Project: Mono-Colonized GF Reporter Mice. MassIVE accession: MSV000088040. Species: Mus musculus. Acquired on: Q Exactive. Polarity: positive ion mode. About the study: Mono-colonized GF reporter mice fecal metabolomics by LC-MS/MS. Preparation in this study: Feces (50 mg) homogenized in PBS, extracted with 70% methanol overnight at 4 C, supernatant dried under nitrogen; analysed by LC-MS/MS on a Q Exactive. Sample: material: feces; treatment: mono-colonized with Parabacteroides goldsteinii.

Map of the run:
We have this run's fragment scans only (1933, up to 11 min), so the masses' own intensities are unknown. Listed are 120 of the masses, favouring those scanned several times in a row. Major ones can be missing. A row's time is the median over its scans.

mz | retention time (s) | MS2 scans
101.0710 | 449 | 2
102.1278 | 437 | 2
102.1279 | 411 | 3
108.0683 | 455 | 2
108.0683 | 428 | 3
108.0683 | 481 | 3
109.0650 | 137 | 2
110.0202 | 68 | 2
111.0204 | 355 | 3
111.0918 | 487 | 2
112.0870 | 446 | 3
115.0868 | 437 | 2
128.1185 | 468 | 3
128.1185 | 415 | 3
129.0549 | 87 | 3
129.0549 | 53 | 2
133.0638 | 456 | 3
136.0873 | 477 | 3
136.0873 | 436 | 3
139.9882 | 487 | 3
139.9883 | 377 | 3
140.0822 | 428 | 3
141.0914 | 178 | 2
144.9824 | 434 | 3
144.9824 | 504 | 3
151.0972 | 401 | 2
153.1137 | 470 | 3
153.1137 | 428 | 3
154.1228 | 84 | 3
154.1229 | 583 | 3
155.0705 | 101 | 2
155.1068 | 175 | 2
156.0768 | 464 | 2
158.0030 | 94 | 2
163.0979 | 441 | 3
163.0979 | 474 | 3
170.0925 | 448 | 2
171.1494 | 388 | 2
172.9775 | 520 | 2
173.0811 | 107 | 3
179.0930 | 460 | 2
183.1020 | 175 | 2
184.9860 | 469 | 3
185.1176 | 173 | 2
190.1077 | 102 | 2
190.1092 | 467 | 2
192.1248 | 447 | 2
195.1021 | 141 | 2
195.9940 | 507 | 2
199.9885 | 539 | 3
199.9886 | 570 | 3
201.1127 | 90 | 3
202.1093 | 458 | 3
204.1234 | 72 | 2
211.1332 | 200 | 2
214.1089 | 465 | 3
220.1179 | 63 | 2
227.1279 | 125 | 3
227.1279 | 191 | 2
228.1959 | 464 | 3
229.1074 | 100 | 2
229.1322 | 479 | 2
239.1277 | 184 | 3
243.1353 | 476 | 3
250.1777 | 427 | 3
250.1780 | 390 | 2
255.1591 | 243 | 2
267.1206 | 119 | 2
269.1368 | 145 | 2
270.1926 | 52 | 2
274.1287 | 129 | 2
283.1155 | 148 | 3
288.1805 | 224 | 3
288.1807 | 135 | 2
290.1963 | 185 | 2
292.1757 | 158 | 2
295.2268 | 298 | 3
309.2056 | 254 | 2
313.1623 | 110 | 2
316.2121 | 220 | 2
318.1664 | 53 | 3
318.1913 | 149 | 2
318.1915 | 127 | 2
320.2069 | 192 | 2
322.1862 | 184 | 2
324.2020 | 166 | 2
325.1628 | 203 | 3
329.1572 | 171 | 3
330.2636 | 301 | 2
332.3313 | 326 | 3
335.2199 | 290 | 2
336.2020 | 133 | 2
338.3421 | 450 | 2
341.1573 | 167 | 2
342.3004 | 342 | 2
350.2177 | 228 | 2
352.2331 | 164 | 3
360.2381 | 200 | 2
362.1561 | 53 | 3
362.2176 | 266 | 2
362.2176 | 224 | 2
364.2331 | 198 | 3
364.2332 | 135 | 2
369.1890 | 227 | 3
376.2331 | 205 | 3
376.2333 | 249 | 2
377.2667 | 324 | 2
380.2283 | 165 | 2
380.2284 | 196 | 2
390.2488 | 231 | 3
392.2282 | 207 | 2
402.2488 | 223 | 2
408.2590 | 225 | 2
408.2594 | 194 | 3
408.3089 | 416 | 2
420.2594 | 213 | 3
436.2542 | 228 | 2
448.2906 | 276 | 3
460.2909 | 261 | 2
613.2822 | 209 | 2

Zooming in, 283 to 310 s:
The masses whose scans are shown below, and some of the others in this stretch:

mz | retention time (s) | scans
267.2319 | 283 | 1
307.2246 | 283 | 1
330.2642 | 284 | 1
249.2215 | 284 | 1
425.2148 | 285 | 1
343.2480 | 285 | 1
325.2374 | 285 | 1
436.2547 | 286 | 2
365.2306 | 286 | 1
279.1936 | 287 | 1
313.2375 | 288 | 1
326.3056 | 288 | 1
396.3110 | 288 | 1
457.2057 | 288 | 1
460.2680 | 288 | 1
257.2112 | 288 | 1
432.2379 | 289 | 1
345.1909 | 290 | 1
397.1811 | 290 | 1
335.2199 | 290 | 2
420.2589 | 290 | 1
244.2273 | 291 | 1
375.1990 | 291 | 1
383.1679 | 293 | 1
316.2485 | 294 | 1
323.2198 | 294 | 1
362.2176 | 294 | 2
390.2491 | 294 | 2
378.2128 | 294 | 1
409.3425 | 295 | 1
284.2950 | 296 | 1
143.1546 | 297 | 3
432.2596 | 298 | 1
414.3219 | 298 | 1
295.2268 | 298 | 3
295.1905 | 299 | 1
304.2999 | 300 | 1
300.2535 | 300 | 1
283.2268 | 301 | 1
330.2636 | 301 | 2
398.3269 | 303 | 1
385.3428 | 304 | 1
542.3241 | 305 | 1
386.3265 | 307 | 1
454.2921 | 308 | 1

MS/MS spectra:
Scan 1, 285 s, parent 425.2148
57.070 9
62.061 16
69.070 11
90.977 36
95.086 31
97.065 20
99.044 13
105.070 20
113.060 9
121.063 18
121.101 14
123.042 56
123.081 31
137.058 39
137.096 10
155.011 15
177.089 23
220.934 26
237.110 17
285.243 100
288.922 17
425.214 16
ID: Likely formula C20H34O8 ([M+Na]+, ion C20H34NaO8+). Estimated probability 0.76.
Assigned peaks:
m/z 425.214 C20H34NaO8+ (precursor)
m/z 285.243 C17H33O3+
m/z 237.110 C11H18NaO4+
m/z 177.089 C9H14NaO2+
m/z 137.096 C9H13O+
m/z 137.058 C6H10NaO2+
m/z 123.042 C5H8NaO2+
m/z 121.063 C6H10NaO+
m/z 113.060 C6H9O2+
m/z 105.070 C8H9+
m/z 99.044 C5H7O2+
m/z 97.065 C6H9O+
m/z 95.086 C7H11+
m/z 69.070 C5H9+
m/z 57.070 C4H9+

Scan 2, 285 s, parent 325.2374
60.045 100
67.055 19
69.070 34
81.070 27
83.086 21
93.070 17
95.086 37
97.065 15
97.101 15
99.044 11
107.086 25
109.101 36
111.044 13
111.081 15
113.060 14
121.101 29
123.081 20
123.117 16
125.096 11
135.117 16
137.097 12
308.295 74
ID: Tentative composition C19H33O4+. Estimated probability 0.88.
Assigned peaks:
m/z 137.097 C9H13O+
m/z 135.117 C10H15+
m/z 125.096 C8H13O+
m/z 123.117 C9H15+
m/z 113.060 C6H9O2+
m/z 111.081 C7H11O+
m/z 111.044 C6H7O2+
m/z 109.101 C8H13+
m/z 107.086 C8H11+
m/z 99.044 C5H7O2+
m/z 97.101 C7H13+
m/z 97.065 C6H9O+
m/z 95.086 C7H11+
m/z 93.070 C7H9+
m/z 83.086 C6H11+
m/z 81.070 C6H9+
m/z 69.070 C5H9+
m/z 67.055 C5H7+

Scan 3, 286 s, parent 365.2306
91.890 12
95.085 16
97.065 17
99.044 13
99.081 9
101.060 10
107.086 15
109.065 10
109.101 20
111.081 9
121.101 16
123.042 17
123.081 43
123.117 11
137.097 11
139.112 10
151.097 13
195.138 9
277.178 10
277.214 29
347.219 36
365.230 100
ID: Tentative composition C19H34NaO5+. Estimated probability 0.53.
Assigned peaks:
m/z 365.230 C19H34NaO5+ (precursor)
m/z 347.219 C19H32NaO4+ loss of H2O
m/z 277.214 C16H30NaO2+ loss of C3H4O3
m/z 277.178 C15H26NaO3+ loss of C4H8O2
m/z 195.138 C12H19O2+
m/z 151.097 C6H15O4+
m/z 139.112 C9H15O+
m/z 137.097 C9H13O+
m/z 123.117 C9H15+
m/z 123.042 C5H8NaO2+
m/z 111.081 C7H11O+
m/z 109.101 C8H13+
m/z 109.065 C7H9O+
m/z 107.086 C8H11+
m/z 101.060 C5H9O2+
m/z 99.081 C6H11O+
m/z 99.044 C5H7O2+
m/z 97.065 C6H9O+
m/z 95.085 C7H11+
Structure candidates for C19H34O5 [M+Na]+, most likely first:
CCC1OC(=O)CC(O)C(C)C(O)C(C)CCC(=O)C(C)CC1C: 0.11
CC1CCCOC(=O)CC(O)C(C)C(=O)C(C)C(O)C(C)CCC1: 0.03
CC1CCCC(O)CCCOC(=O)CC(O)C(C)(C)C(=O)C(C)C1: 0.03
none of these: 0.83

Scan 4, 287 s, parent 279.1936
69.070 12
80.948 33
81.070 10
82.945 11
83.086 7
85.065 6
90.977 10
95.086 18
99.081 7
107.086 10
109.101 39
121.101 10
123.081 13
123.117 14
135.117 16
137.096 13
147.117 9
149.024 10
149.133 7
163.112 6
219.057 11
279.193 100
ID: Likely formula C15H28O3 ([M+Na]+, ion C15H28NaO3+). Another ion of the same compound would help confirm this. Estimated probability 0.86.
Assigned peaks:
m/z 279.193 C15H28NaO3+ (precursor)
m/z 149.133 C11H17+
m/z 147.117 C11H15+
m/z 137.096 C9H13O+
m/z 135.117 C10H15+
m/z 123.117 C9H15+
m/z 109.101 C8H13+
m/z 107.086 C8H11+
m/z 99.081 C6H11O+
m/z 95.086 C7H11+
m/z 85.065 C5H9O+
m/z 83.086 C6H11+
m/z 81.070 C6H9+
m/z 69.070 C5H9+

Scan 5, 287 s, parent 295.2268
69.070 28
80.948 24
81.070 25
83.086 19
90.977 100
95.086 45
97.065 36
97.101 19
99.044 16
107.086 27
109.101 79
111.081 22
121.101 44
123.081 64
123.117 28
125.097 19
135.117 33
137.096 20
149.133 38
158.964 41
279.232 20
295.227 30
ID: Composition C18H31O3+; not identified further. Estimated probability 1.00.
Assigned peaks:
m/z 295.227 C18H31O3+ (precursor)
m/z 149.133 C11H17+
m/z 137.096 C9H13O+
m/z 135.117 C10H15+
m/z 125.097 C8H13O+
m/z 123.117 C9H15+
m/z 111.081 C7H11O+
m/z 109.101 C8H13+
m/z 107.086 C8H11+
m/z 99.044 C5H7O2+
m/z 97.101 C7H13+
m/z 97.065 C6H9O+
m/z 95.086 C7H11+
m/z 83.086 C6H11+
m/z 81.070 C6H9+
m/z 69.070 C5H9+

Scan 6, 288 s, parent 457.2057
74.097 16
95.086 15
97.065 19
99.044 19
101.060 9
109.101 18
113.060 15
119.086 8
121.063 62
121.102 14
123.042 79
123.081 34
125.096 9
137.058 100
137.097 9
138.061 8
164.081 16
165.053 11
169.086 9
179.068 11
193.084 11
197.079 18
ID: Small ions: 169.086 C9H13O3+, 137.097 C9H13O+, 125.096 C8H13O+, 119.086 C9H11+, 113.060 C6H9O2+, 109.101 C8H13+, 101.060 C5H9O2+, 99.044 C5H7O2+, 97.065 C6H9O+, 95.086 C7H11+, 74.097 C4H12N+. No confident formula. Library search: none.

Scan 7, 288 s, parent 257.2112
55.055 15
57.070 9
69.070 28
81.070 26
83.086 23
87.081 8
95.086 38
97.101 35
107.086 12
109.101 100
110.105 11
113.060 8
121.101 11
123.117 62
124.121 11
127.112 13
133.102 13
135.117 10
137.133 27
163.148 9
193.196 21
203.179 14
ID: Comes out with scan 4, and the two masses fit one molecule, C15H28O3, as [M+Na]+ there and [M+H]+ here. The ion is then C15H29O3+.
Assigned peaks:
m/z 203.179 C15H23+ loss of 3 H2O
m/z 193.196 C14H25+ loss of CH2O2 + H2O
m/z 163.148 C12H19+
m/z 137.133 C10H17+
m/z 135.117 C10H15+
m/z 133.102 C10H13+
m/z 127.112 C8H15O+
m/z 123.117 C9H15+
m/z 113.060 C6H9O2+
m/z 109.101 C8H13+
m/z 107.086 C8H11+
m/z 97.101 C7H13+
m/z 95.086 C7H11+
m/z 87.081 C5H11O+
m/z 83.086 C6H11+
m/z 81.070 C6H9+
m/z 69.070 C5H9+
m/z 57.070 C4H9+
m/z 55.055 C4H7+

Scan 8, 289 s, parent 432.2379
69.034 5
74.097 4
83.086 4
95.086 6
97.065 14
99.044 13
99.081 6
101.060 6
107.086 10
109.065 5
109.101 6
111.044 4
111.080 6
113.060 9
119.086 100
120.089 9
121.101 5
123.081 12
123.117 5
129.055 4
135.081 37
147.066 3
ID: Tentative composition C24H34NO6+. Another ion of the same compound would help confirm this. Estimated probability 0.70.
Assigned peaks:
m/z 135.081 C9H11O+
m/z 123.117 C9H15+
m/z 119.086 C9H11+
m/z 113.060 C6H9O2+
m/z 111.080 C7H11O+
m/z 109.101 C8H13+
m/z 109.065 C7H9O+
m/z 107.086 C8H11+
m/z 101.060 C5H9O2+
m/z 99.081 C6H11O+
m/z 99.044 C5H7O2+
m/z 97.065 C6H9O+
m/z 95.086 C7H11+
m/z 69.034 C4H5O+

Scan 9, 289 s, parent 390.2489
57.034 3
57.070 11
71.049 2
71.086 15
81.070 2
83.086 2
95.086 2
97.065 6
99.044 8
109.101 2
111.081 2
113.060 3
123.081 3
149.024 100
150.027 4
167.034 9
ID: Tentative composition C19H36NO7+. This spectrum alone may not be enough to confirm it. Estimated probability 0.68.
Assigned peaks:
m/z 167.034 C8H7O4+
m/z 149.024 C8H5O3+
m/z 99.044 C5H7O2+
m/z 97.065 C6H9O+
m/z 71.086 C5H11+
m/z 57.070 C4H9+

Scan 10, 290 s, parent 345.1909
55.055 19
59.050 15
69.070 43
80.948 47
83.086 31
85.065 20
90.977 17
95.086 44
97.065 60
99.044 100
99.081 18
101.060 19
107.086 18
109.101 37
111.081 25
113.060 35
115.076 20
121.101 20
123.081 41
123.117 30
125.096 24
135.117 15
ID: Tentative composition C17H29O7+. Estimated probability 0.75.
Assigned peaks:
m/z 135.117 C10H15+
m/z 125.096 C8H13O+
m/z 123.117 C9H15+
m/z 115.076 C6H11O2+
m/z 113.060 C6H9O2+
m/z 111.081 C7H11O+
m/z 109.101 C8H13+
m/z 107.086 C8H11+
m/z 101.060 C5H9O2+
m/z 99.081 C6H11O+
m/z 99.044 C5H7O2+
m/z 97.065 C6H9O+
m/z 95.086 C7H11+
m/z 85.065 C5H9O+
m/z 83.086 C6H11+
m/z 69.070 C5H9+
m/z 59.050 C3H7O+
m/z 55.055 C4H7+

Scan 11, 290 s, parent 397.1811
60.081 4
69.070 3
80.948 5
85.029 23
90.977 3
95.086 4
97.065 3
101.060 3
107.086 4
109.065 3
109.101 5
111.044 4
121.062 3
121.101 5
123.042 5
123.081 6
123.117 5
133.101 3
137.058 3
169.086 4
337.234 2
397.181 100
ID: Small ions: 133.101 C10H13+, 123.117 C9H15+, 111.044 C6H7O2+, 109.101 C8H13+, 109.065 C7H9O+, 107.086 C8H11+, 101.060 C5H9O2+, 97.065 C6H9O+, 95.086 C7H11+, 85.029 C4H5O2+, 69.070 C5H9+, 60.081 C3H10N+. No confident formula. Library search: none.

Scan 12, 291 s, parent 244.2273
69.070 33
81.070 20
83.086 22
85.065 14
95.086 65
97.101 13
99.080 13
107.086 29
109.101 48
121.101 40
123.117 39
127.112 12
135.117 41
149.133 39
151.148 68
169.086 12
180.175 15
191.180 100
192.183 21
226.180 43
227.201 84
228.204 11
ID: Composition C14H30NO2+; not identified further. Estimated probability 1.00.
Assigned peaks:
m/z 227.201 C14H27O2+ loss of NH3
m/z 191.180 C14H23+ loss of 2 H2O + NH3
m/z 180.175 C12H22N+
m/z 151.148 C11H19+
m/z 149.133 C11H17+
m/z 127.112 C8H15O+
m/z 123.117 C9H15+
m/z 109.101 C8H13+
m/z 107.086 C8H11+
m/z 99.080 C6H11O+
m/z 97.101 C7H13+
m/z 95.086 C7H11+
m/z 85.065 C5H9O+
m/z 83.086 C6H11+
m/z 81.070 C6H9+
m/z 69.070 C5H9+

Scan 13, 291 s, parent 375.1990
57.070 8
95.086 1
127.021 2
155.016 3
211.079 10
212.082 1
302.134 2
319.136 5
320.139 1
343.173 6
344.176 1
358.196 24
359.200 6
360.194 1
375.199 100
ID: Likely formula C22H30O3S ([M+H]+, ion C22H31O3S+). Estimated probability 0.76. Class: Benzene and substituted derivatives.
Assigned peaks:
m/z 375.199 C22H31O3S+ (precursor)
m/z 358.196 C22H30O2S+•
m/z 343.173 C21H27O2S+ loss of CH4O
m/z 319.136 C18H23O3S+ loss of C4H8
m/z 211.079 C11H15O2S+
m/z 155.016 C7H7O2S+
m/z 127.021 C6H7OS+
m/z 57.070 C4H9+
Structure candidates for C22H30O3S [M+H]+, most likely first:
Cc1cc(O)c(C(C)(C)C)cc1S(=O)c1cc(C(C)(C)C)c(O)cc1C: 0.36
Cc1cc(S(=O)c2cc(C)c(O)c(C(C)(C)C)c2)cc(C(C)(C)C)c1O: 0.18
none of these: 0.46

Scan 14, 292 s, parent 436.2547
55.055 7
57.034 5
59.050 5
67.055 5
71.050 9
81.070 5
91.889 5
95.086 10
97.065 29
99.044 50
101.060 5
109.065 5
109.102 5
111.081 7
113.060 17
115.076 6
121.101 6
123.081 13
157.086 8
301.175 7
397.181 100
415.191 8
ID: Likely formula C20H34O9 ([M+NH4]+, ion C20H38NO9+). Estimated probability 0.81.
Assigned peaks:
m/z 157.086 C8H13O3+
m/z 115.076 C6H11O2+
m/z 113.060 C6H9O2+
m/z 111.081 C7H11O+
m/z 109.102 C8H13+
m/z 109.065 C7H9O+
m/z 101.060 C5H9O2+
m/z 99.044 C5H7O2+
m/z 97.065 C6H9O+
m/z 95.086 C7H11+
m/z 81.070 C6H9+
m/z 71.050 C4H7O+
m/z 67.055 C5H7+
m/z 59.050 C3H7O+
m/z 57.034 C3H5O+
m/z 55.055 C4H7+

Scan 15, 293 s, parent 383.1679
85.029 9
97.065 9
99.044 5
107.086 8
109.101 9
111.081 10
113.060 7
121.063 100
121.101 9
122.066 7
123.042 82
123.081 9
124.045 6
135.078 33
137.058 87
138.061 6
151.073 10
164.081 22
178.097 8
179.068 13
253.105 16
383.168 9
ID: Likely formula C17H28O8 ([M+Na]+, ion C17H28NaO8+). Estimated probability 0.88.
Assigned peaks:
m/z 383.168 C17H28NaO8+ (precursor)
m/z 253.105 C11H18NaO5+
m/z 179.068 C8H12NaO3+
m/z 151.073 C7H12NaO2+
m/z 137.058 C6H10NaO2+
m/z 135.078 C7H12NaO+
m/z 123.042 C5H8NaO2+
m/z 121.063 C6H10NaO+
m/z 113.060 C6H9O2+
m/z 111.081 C7H11O+
m/z 109.101 C8H13+
m/z 107.086 C8H11+
m/z 99.044 C5H7O2+
m/z 97.065 C6H9O+
m/z 85.029 C4H5O2+

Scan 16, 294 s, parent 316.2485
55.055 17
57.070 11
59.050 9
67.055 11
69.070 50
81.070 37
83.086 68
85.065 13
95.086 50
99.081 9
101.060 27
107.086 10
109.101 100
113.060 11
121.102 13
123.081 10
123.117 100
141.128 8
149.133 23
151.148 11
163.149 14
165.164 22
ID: Composition C17H34NO4+; not identified further. Estimated probability 1.00.
Assigned peaks:
m/z 165.164 C12H21+
m/z 163.149 C12H19+
m/z 151.148 C11H19+
m/z 149.133 C11H17+
m/z 141.128 C9H17O+
m/z 123.117 C9H15+
m/z 113.060 C6H9O2+
m/z 109.101 C8H13+
m/z 107.086 C8H11+
m/z 101.060 C5H9O2+
m/z 99.081 C6H11O+
m/z 95.086 C7H11+
m/z 85.065 C5H9O+
m/z 83.086 C6H11+
m/z 81.070 C6H9+
m/z 69.070 C5H9+
m/z 67.055 C5H7+
m/z 59.050 C3H7O+
m/z 57.070 C4H9+
m/z 55.055 C4H7+

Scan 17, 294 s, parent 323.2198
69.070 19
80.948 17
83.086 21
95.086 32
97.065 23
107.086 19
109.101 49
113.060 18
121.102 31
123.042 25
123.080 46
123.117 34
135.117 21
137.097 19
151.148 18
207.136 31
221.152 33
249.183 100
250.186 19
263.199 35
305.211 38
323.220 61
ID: Likely formula C17H32O4 ([M+Na]+, ion C17H32NaO4+). Another ion of the same compound would help confirm this. Estimated probability 0.77.
Assigned peaks:
m/z 323.220 C17H32NaO4+ (precursor)
m/z 263.199 C15H28NaO2+ loss of C2H4O2
m/z 249.183 C14H26NaO2+ loss of C3H6O2
m/z 221.152 C12H22NaO2+
m/z 207.136 C11H20NaO2+
m/z 151.148 C11H19+
m/z 137.097 C9H13O+
m/z 135.117 C10H15+
m/z 123.117 C9H15+
m/z 123.042 C5H8NaO2+
m/z 113.060 C6H9O2+
m/z 109.101 C8H13+
m/z 107.086 C8H11+
m/z 97.065 C6H9O+
m/z 95.086 C7H11+
m/z 83.086 C6H11+
m/z 69.070 C5H9+

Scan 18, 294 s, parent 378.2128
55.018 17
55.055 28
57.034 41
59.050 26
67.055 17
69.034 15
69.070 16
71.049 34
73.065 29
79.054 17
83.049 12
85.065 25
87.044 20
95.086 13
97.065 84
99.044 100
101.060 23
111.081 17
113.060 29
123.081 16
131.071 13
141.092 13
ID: Elutes with scan 15, and together they fit one molecule, C17H28O8, as [M+Na]+ there and [M+NH4]+ here. That would make the ion C17H32NO8+.
Assigned peaks:
m/z 141.092 C8H13O2+
m/z 131.071 C6H11O3+
m/z 113.060 C6H9O2+
m/z 111.081 C7H11O+
m/z 101.060 C5H9O2+
m/z 99.044 C5H7O2+
m/z 97.065 C6H9O+
m/z 95.086 C7H11+
m/z 87.044 C4H7O2+
m/z 85.065 C5H9O+
m/z 83.049 C5H7O+
m/z 79.054 C6H7+
m/z 73.065 C4H9O+
m/z 71.049 C4H7O+
m/z 69.070 C5H9+
m/z 69.034 C4H5O+
m/z 67.055 C5H7+
m/z 59.050 C3H7O+
m/z 57.034 C3H5O+
m/z 55.055 C4H7+
m/z 55.018 C3H3O+
Structure candidates for C17H28O8 [M+NH4]+, most likely first:
C(OCC(COCC1CO1)(COCC1CO1)COCC1CO1)C1CO1: 0.23
none of these: 0.77

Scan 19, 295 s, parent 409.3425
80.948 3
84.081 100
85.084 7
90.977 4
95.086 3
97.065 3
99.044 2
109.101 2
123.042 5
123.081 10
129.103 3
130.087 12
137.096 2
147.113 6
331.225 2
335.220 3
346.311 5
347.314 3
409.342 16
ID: Likely formula C24H44N2O3 ([M+H]+, ion C24H45N2O3+). Estimated probability 0.95.
Assigned peaks:
m/z 409.342 C24H45N2O3+ (precursor)
m/z 346.311 C23H40NO+ loss of CH5NO2
m/z 147.113 C6H15N2O2+
m/z 130.087 C6H12NO2+
m/z 84.081 C5H10N+

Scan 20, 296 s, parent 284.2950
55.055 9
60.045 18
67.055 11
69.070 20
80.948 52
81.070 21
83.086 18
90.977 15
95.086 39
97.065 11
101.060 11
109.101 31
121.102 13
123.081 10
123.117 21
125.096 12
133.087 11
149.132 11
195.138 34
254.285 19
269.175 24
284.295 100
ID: Composition C18H38NO+; not identified further. Estimated probability 0.99.
Assigned peaks:
m/z 284.295 C18H38NO+ (precursor)
m/z 254.285 C17H36N+ loss of CH2O
m/z 149.132 C11H17+
m/z 125.096 C8H13O+
m/z 123.117 C9H15+
m/z 109.101 C8H13+
m/z 97.065 C6H9O+
m/z 95.086 C7H11+
m/z 83.086 C6H11+
m/z 81.070 C6H9+
m/z 69.070 C5H9+
m/z 67.055 C5H7+
m/z 60.045 C2H6NO+
m/z 55.055 C4H7+

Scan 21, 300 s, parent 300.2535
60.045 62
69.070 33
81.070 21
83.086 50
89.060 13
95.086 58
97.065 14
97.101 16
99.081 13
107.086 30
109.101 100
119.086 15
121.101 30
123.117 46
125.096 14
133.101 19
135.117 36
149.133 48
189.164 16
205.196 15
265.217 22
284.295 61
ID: Composition C17H34NO3+; not identified further. Estimated probability 0.99.
Assigned peaks:
m/z 265.217 C17H29O2+ loss of H2O + NH3
m/z 205.196 C15H25+
m/z 189.164 C14H21+
m/z 149.133 C11H17+
m/z 135.117 C10H15+
m/z 133.101 C10H13+
m/z 125.096 C8H13O+
m/z 123.117 C9H15+
m/z 119.086 C9H11+
m/z 109.101 C8H13+
m/z 107.086 C8H11+
m/z 99.081 C6H11O+
m/z 97.101 C7H13+
m/z 97.065 C6H9O+
m/z 95.086 C7H11+
m/z 83.086 C6H11+
m/z 81.070 C6H9+
m/z 69.070 C5H9+

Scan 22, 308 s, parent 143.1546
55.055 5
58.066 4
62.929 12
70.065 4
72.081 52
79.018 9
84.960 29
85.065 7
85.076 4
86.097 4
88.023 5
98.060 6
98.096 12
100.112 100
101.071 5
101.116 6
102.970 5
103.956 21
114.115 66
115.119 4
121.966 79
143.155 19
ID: Composition C8H19N2+; not identified further. Estimated probability 0.90.
Assigned peaks:
m/z 143.155 C8H19N2+ (precursor)
m/z 100.112 C6H14N+ loss of C2H5N
m/z 98.096 C6H12N+ loss of C2H7N
m/z 86.097 C5H12N+ loss of C3H7N
m/z 85.076 C4H9N2+ loss of C4H10
m/z 72.081 C4H10N+ loss of C4H9N
m/z 58.066 C3H8N+ loss of C5H11N
m/z 55.055 C4H7+ loss of C4H12N2

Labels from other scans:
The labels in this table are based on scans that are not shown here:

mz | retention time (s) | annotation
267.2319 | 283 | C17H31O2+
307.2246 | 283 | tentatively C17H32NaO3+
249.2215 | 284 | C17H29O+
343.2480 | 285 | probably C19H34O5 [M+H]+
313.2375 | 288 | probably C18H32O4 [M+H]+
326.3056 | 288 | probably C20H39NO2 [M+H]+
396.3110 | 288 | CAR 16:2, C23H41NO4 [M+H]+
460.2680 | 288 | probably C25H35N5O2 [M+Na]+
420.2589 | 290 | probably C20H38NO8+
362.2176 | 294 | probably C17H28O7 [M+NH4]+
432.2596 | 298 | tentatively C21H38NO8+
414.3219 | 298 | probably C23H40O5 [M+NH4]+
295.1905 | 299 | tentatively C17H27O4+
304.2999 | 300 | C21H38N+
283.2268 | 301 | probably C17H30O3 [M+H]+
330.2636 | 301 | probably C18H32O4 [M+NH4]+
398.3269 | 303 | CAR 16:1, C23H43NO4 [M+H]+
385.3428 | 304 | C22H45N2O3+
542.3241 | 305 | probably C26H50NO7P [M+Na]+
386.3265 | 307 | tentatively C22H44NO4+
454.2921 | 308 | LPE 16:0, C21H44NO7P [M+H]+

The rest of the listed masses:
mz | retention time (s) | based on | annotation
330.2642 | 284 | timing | probably [M+NH4]+ of the molecule that gives 313.2375 (C18H32O4)
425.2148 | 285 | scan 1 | probably C20H34O8 [M+Na]+
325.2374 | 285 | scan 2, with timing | probably [M+H-H2O]+ of the molecule that gives 343.2480 (C19H34O5)
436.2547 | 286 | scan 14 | probably C20H34O9 [M+NH4]+
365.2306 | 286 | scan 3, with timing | probably [M+Na]+ of the molecule that gives 343.2480 (C19H34O5)
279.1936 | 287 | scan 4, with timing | probably [M+Na]+ of the molecule that gives 257.2112 (C15H28O3)
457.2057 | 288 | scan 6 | not assigned
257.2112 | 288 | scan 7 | probably C15H28O3 [M+H]+
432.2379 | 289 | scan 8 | tentatively C24H34NO6+
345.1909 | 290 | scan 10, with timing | probably [M+H]+ of the molecule that gives 362.2176 (C17H28O7)
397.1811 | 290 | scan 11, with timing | probably [M+Na]+ of the molecule that gives 375.1990 (C22H30O3S)
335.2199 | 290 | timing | probably [M+Na]+ of the molecule that gives 313.2375 (C18H32O4)
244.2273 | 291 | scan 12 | C14H30NO2+
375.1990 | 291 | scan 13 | probably C22H30O3S [M+H]+
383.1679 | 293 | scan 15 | probably C17H28O8 [M+Na]+
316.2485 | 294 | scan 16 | C17H34NO4+
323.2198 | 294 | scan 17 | probably C17H32O4 [M+Na]+
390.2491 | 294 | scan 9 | tentatively C19H36NO7+
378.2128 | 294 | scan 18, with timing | probably [M+NH4]+ of the molecule that gives 383.1679 (C17H28O8)
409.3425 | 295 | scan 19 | probably C24H44N2O3 [M+H]+
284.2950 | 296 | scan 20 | C18H38NO+
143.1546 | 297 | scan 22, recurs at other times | C8H19N2+ (perhaps background, or a peak's tail)
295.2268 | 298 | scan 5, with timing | probably [M+H-H2O]+ of the molecule that gives 330.2636 (C18H32O4)
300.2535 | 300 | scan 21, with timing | probably [M+NH4]+ of the molecule that gives 283.2268 (C17H30O3)

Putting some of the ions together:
- At 285 s, 3 masses probably come from one molecule, C19H34O5: 343.2480 [M+H]+, 365.2306 [M+Na]+ and 325.2374 [M+H-H2O]+.
- At 288 s, 3 masses probably come from one molecule, C18H32O4: 313.2375 [M+H]+, 335.2199 [M+Na]+ and 330.2642 [M+NH4]+.
- At 288 s, 2 masses probably come from one molecule, C15H28O3: 257.2112 [M+H]+ and 279.1936 [M+Na]+.
- At 291 s, 2 masses probably come from one molecule, C22H30O3S: 375.1990 [M+H]+ and 397.1811 [M+Na]+.
- At 293 s, 2 masses probably come from one molecule, C17H28O8: 383.1679 [M+Na]+ and 378.2128 [M+NH4]+.
- At 294 s, 2 masses probably come from one molecule, C17H28O7: 362.2176 [M+NH4]+ and 345.1909 [M+H]+.
- At 301 s, 2 masses probably come from one molecule, C17H30O3: 283.2268 [M+H]+ and 300.2535 [M+NH4]+.
- At 301 s, 2 masses probably come from one molecule, C18H32O4: 330.2636 [M+NH4]+ and 295.2268 [M+H-H2O]+.